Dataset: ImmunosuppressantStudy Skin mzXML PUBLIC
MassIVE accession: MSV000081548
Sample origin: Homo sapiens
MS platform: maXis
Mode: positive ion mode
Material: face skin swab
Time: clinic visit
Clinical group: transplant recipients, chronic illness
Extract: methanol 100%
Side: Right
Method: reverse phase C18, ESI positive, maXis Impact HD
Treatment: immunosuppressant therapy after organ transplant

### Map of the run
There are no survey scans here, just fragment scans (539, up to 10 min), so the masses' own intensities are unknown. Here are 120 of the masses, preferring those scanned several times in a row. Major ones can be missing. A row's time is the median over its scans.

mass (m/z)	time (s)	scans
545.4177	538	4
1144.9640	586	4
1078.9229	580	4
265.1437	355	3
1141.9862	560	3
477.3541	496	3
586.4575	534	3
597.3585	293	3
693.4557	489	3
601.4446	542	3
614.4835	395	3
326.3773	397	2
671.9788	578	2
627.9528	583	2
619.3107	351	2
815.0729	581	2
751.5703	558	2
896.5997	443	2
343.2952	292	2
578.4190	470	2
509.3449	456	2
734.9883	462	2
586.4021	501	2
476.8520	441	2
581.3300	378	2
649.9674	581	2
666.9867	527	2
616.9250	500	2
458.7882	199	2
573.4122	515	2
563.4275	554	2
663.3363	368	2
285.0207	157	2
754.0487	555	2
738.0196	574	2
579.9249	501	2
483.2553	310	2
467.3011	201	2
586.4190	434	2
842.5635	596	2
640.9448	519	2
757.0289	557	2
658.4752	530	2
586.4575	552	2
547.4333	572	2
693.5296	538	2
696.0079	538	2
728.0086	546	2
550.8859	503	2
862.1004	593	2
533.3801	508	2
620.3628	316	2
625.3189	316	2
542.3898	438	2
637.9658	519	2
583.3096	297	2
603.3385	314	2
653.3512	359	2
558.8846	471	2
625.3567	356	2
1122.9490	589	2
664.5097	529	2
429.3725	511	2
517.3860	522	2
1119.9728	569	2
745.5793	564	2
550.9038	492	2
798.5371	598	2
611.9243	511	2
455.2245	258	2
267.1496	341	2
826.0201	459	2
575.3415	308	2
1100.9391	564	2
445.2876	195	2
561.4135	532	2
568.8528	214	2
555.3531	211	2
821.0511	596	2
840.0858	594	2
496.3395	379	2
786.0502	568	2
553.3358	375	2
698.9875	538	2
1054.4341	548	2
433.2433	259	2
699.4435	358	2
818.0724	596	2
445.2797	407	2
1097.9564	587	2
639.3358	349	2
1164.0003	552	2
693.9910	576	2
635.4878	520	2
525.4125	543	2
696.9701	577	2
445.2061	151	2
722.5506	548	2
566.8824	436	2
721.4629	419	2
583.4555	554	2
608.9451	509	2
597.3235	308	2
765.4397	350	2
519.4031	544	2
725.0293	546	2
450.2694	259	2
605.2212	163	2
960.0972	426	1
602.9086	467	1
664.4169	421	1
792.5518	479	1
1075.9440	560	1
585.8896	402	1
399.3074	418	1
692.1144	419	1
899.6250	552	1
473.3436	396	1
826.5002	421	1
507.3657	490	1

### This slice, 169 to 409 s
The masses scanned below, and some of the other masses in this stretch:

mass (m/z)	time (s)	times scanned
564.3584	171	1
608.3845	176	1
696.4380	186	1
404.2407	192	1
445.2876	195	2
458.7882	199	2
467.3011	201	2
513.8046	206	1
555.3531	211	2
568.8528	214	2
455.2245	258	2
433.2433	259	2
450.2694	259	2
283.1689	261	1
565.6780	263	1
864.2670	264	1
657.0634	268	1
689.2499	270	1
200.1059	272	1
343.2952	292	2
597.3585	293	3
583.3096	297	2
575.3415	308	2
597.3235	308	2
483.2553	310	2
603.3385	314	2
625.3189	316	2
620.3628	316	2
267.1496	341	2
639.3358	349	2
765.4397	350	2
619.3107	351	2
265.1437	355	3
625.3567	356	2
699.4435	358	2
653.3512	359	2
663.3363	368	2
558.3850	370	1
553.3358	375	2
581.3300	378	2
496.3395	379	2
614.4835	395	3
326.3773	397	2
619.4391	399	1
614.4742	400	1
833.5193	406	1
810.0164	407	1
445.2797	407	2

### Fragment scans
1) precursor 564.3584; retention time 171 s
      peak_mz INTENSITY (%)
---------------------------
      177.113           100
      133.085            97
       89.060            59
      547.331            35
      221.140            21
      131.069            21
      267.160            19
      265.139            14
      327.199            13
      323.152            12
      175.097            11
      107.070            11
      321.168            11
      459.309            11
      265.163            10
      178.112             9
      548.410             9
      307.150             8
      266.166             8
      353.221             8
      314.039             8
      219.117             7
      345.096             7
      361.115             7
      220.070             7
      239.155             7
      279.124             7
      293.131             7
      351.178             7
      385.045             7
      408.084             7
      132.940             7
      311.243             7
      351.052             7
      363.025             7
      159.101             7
Ion formula C24H54NO13+; adduct and structure open. Likely class: Organooxygen compounds.
Annotated peaks:
  m/z 89.060 C4H9O2+
  m/z 107.070 C4H11O3+
  m/z 159.101 C8H15O3+
  m/z 175.097 C8H15O4+
  m/z 219.117 C17H15+
  m/z 221.140 C13H19NO2+•
  m/z 265.163 C12H25O6+
  m/z 267.160 C15H23O4+
  m/z 279.124 C15H19O5+
  m/z 327.199 C14H31O8+
  m/z 547.331 C24H51O13+

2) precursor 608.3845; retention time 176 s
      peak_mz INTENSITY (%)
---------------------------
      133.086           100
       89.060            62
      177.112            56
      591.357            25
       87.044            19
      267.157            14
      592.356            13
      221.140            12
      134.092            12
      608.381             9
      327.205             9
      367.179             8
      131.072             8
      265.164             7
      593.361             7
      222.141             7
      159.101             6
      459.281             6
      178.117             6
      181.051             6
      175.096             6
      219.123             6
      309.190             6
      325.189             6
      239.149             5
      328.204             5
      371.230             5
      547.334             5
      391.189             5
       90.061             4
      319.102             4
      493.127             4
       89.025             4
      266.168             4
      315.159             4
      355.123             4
C26H54O14, [M+NH4]+: HO-PEG13-OH or an isomer (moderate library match). OCCOCCOCCOCCOCCOCCOCCOCCOCCOCCOCCOCCOCCO.
Annotated peaks:
  m/z 87.044 C4H7O2+
  m/z 89.060 C4H9O2+
  m/z 219.123 C10H19O5+
  m/z 221.140 C13H19NO2+•
  m/z 265.164 C12H25O6+
  m/z 309.190 C14H29O7+
  m/z 315.159 C19H23O4+
  m/z 592.356 C25H54NO14+
  m/z 608.381 C26H58NO14+ (precursor)

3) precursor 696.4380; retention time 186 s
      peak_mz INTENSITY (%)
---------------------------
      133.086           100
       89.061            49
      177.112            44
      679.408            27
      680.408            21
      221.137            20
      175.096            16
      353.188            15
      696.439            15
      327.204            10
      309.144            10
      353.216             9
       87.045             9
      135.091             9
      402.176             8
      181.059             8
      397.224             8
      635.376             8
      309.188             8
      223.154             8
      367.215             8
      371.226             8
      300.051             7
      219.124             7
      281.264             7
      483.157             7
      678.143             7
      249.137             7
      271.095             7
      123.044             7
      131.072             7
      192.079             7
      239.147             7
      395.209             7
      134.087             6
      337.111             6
Ion formula C30H66NO16+; adduct and structure open. Likely class: Organooxygen compounds.
Annotated peaks:
  m/z 87.045 C4H7O2+
  m/z 89.061 C4H9O2+
  m/z 123.044 C7H7O2+
  m/z 175.096 C8H15O4+
  m/z 219.124 C10H19O5+
  m/z 221.137 C10H21O5+
  m/z 223.154 C10H23O5+
  m/z 353.188 C26H25O+
  m/z 353.216 C16H33O8+
  m/z 371.226 C16H35O9+
  m/z 679.408 C30H63O16+
  m/z 680.408 C29H62NO16+
  m/z 696.439 C30H66NO16+ (precursor)

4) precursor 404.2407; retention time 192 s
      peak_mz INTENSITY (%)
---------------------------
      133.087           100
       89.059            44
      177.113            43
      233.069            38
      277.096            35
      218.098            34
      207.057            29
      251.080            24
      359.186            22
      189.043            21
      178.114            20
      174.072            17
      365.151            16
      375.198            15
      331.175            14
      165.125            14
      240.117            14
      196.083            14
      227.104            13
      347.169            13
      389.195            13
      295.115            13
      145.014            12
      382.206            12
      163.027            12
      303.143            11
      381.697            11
By mass alone: 145.014 C5H5O5+, 89.059 C4H9O2+. No confident formula. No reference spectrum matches.

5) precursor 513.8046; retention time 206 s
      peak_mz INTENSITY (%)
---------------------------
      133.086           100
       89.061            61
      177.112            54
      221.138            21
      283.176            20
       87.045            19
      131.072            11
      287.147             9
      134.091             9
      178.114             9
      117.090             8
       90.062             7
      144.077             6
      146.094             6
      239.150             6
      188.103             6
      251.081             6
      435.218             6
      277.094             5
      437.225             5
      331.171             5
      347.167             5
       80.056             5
By mass alone: 89.061 C4H9O2+, 87.045 C4H7O2+. No confident formula. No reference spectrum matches.

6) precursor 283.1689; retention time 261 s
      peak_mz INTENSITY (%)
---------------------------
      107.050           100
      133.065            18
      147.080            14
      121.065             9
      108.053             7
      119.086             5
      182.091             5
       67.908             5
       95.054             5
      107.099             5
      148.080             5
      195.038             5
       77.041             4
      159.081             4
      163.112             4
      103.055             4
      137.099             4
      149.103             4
Ion formula C19H23O2+; adduct and structure open.
Annotated peaks:
  m/z 103.055 C8H7+
  m/z 107.050 C7H7O+
  m/z 119.086 C9H11+
  m/z 121.065 C8H9O+
  m/z 133.065 C9H9O+
  m/z 147.080 C10H11O+
  m/z 159.081 C11H11O+
  m/z 163.112 C11H15O+
Candidates for C19H24O3 [M+H-H2O]+, with the chance of each:
  Centrolobol, Oc1ccc(CCCCC(O)CCc2ccc(O)cc2)cc1, p=10%
  not listed, p=90%

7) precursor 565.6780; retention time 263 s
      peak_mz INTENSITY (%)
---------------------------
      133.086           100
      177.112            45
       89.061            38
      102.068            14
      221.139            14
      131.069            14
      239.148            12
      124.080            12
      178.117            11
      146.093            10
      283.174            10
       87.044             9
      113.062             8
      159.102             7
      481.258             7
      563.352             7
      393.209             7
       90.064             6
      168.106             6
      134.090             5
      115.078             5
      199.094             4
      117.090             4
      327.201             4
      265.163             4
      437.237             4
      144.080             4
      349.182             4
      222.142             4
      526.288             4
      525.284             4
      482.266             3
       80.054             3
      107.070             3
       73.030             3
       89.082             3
By mass alone: 89.061 C4H9O2+, 87.044 C4H7O2+. No confident formula. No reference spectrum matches.

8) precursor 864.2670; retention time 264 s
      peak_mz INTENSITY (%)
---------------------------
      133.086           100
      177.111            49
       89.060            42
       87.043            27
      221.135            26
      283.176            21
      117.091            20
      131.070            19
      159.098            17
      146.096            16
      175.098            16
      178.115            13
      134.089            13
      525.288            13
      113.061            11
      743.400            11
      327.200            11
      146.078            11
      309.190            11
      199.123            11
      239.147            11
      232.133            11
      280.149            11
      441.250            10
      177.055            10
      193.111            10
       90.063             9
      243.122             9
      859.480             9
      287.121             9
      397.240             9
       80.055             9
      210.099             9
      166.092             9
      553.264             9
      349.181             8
By mass alone: 146.096 C10H12N+, 89.060 C4H9O2+, 87.043 C4H7O2+. No confident formula. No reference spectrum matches.

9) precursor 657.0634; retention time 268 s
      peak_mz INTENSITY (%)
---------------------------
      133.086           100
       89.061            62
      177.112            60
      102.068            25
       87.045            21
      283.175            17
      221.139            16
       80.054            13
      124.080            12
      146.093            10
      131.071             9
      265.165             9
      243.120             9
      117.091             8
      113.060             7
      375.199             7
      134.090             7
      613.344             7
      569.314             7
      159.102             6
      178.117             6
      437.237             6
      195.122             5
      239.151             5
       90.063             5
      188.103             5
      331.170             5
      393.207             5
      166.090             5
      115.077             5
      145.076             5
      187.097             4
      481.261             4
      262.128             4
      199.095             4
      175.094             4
By mass alone: 159.102 C8H15O3+, 131.071 C6H11O3+, 113.060 C6H9O2+, 89.061 C4H9O2+, 87.045 C4H7O2+. No confident formula. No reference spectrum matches.

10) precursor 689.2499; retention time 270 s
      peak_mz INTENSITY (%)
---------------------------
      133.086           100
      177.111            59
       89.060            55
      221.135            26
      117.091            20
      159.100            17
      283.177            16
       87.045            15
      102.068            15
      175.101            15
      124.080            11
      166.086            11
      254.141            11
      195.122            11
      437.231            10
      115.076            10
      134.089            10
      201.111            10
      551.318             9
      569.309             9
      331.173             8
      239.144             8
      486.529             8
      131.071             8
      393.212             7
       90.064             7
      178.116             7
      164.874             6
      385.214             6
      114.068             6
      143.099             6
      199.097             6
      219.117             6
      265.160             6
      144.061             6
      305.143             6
By mass alone: 131.071 C6H11O3+, 115.076 C6H11O2+, 89.060 C4H9O2+, 87.045 C4H7O2+. No confident formula. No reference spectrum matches.

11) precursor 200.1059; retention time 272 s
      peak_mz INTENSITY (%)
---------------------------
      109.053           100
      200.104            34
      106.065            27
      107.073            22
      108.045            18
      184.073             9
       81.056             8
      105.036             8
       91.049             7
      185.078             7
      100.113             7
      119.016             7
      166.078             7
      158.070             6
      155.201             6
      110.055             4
Ion C13H14NO+, likely [M+H]+ of C13H13NO; structure open. Likely class: Benzene and substituted derivatives.
Annotated peaks:
  m/z 106.065 C7H8N+
  m/z 107.073 C7H9N+•
  m/z 108.045 C6H6NO+
  m/z 109.053 C6H7NO+•

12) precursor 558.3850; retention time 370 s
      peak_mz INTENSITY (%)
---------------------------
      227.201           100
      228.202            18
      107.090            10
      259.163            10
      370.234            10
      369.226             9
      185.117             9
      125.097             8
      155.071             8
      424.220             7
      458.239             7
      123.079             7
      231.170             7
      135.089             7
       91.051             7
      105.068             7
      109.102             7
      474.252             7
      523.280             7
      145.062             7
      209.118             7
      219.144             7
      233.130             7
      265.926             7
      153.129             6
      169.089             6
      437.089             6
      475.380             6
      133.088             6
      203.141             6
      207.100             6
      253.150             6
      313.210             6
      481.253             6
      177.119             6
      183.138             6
By mass alone: 155.071 C8H11O3+, 125.097 C8H13O+. No confident formula. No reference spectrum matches.

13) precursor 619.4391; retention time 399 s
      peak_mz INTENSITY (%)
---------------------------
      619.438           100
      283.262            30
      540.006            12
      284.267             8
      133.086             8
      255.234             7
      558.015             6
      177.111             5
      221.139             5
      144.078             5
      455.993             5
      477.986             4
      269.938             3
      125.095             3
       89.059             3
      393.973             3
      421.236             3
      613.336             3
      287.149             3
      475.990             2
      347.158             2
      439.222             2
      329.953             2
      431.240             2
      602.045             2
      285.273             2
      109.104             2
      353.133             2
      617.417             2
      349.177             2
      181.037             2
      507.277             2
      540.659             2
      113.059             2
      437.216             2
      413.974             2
Ion C31H64NaO10+, likely [M+Na]+ of C31H64O10; structure open. Likely class: Organooxygen compounds. Another ion of the same compound would help confirm this.
Annotated peaks:
  m/z 89.059 C4H9O2+
  m/z 113.059 C6H9O2+
  m/z 125.095 C8H13O+
  m/z 221.139 C10H21O5+
  m/z 283.262 C18H35O2+
  m/z 287.149 C14H23O6+
  m/z 619.438 C31H64NaO10+ (precursor)

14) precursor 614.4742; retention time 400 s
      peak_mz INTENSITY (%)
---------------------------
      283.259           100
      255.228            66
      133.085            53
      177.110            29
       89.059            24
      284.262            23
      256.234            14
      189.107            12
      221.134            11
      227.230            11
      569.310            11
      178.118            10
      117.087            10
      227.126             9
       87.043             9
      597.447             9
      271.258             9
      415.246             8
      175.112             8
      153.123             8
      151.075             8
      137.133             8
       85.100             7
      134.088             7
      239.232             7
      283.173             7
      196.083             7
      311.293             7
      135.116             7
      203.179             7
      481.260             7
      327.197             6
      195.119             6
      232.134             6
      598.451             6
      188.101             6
By mass alone: 137.133 C10H17+. No confident formula. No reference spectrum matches.

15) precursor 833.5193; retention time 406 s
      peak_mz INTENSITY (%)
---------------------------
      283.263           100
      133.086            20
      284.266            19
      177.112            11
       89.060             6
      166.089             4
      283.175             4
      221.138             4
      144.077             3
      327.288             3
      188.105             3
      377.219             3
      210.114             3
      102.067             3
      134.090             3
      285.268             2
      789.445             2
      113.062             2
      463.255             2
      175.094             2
By mass alone: 89.060 C4H9O2+. No confident formula. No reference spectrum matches.

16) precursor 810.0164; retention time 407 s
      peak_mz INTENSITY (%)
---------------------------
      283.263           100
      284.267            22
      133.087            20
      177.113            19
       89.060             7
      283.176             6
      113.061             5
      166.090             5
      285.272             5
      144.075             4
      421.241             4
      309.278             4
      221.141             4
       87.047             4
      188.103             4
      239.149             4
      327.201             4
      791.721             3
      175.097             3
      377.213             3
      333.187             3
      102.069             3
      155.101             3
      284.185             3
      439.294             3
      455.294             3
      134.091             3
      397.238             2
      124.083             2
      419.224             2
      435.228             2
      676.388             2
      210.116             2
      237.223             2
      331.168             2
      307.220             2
By mass alone: 89.060 C4H9O2+. No confident formula. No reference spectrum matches.

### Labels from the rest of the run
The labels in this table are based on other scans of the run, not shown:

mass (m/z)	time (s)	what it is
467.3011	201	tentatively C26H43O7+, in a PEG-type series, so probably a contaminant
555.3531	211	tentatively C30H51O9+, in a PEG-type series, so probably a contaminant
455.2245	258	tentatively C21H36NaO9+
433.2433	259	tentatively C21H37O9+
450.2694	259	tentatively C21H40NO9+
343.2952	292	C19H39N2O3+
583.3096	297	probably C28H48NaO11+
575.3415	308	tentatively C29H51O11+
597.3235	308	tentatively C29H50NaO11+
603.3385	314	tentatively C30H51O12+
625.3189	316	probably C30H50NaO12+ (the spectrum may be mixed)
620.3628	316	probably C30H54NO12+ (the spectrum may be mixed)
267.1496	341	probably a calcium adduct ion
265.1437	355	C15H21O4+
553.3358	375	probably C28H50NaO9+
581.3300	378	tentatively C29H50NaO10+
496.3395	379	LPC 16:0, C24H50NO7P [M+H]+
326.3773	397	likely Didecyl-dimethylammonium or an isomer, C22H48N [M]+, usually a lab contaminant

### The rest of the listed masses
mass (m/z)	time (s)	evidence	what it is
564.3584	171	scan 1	C24H54NO13+
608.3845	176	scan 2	tentatively HO-PEG13-OH or an isomer, C26H54O14 [M+NH4]+, usually a lab contaminant
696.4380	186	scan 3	C30H66NO16+
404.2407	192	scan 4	not assigned
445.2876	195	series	probably an ethoxylated polymer, in a series 44.026 Da apart in neutral mass
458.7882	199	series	probably an ethoxylated polymer, in a series 44.026 Da apart in neutral mass
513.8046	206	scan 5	not assigned
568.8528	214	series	probably an ethoxylated polymer, in a series 44.026 Da apart in neutral mass
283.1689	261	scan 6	C19H23O2+
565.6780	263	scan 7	not assigned
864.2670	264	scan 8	not assigned
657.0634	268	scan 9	not assigned
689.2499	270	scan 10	not assigned
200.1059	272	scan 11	probably C13H13NO [M+H]+
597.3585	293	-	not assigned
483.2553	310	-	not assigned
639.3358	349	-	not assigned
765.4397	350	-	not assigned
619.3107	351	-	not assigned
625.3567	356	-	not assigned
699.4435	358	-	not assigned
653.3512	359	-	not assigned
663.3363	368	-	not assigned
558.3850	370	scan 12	not assigned
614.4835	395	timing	probably [M+NH4]+ of the molecule that gives 619.4391 (C31H64O10)
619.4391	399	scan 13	probably C31H64O10 [M+Na]+
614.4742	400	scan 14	not assigned
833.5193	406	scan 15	not assigned
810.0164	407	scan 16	not assigned
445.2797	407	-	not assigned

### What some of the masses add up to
- At 399 s, 2 masses probably come from one molecule, C31H64O10: 619.4391 [M+Na]+ and 614.4835 [M+NH4]+.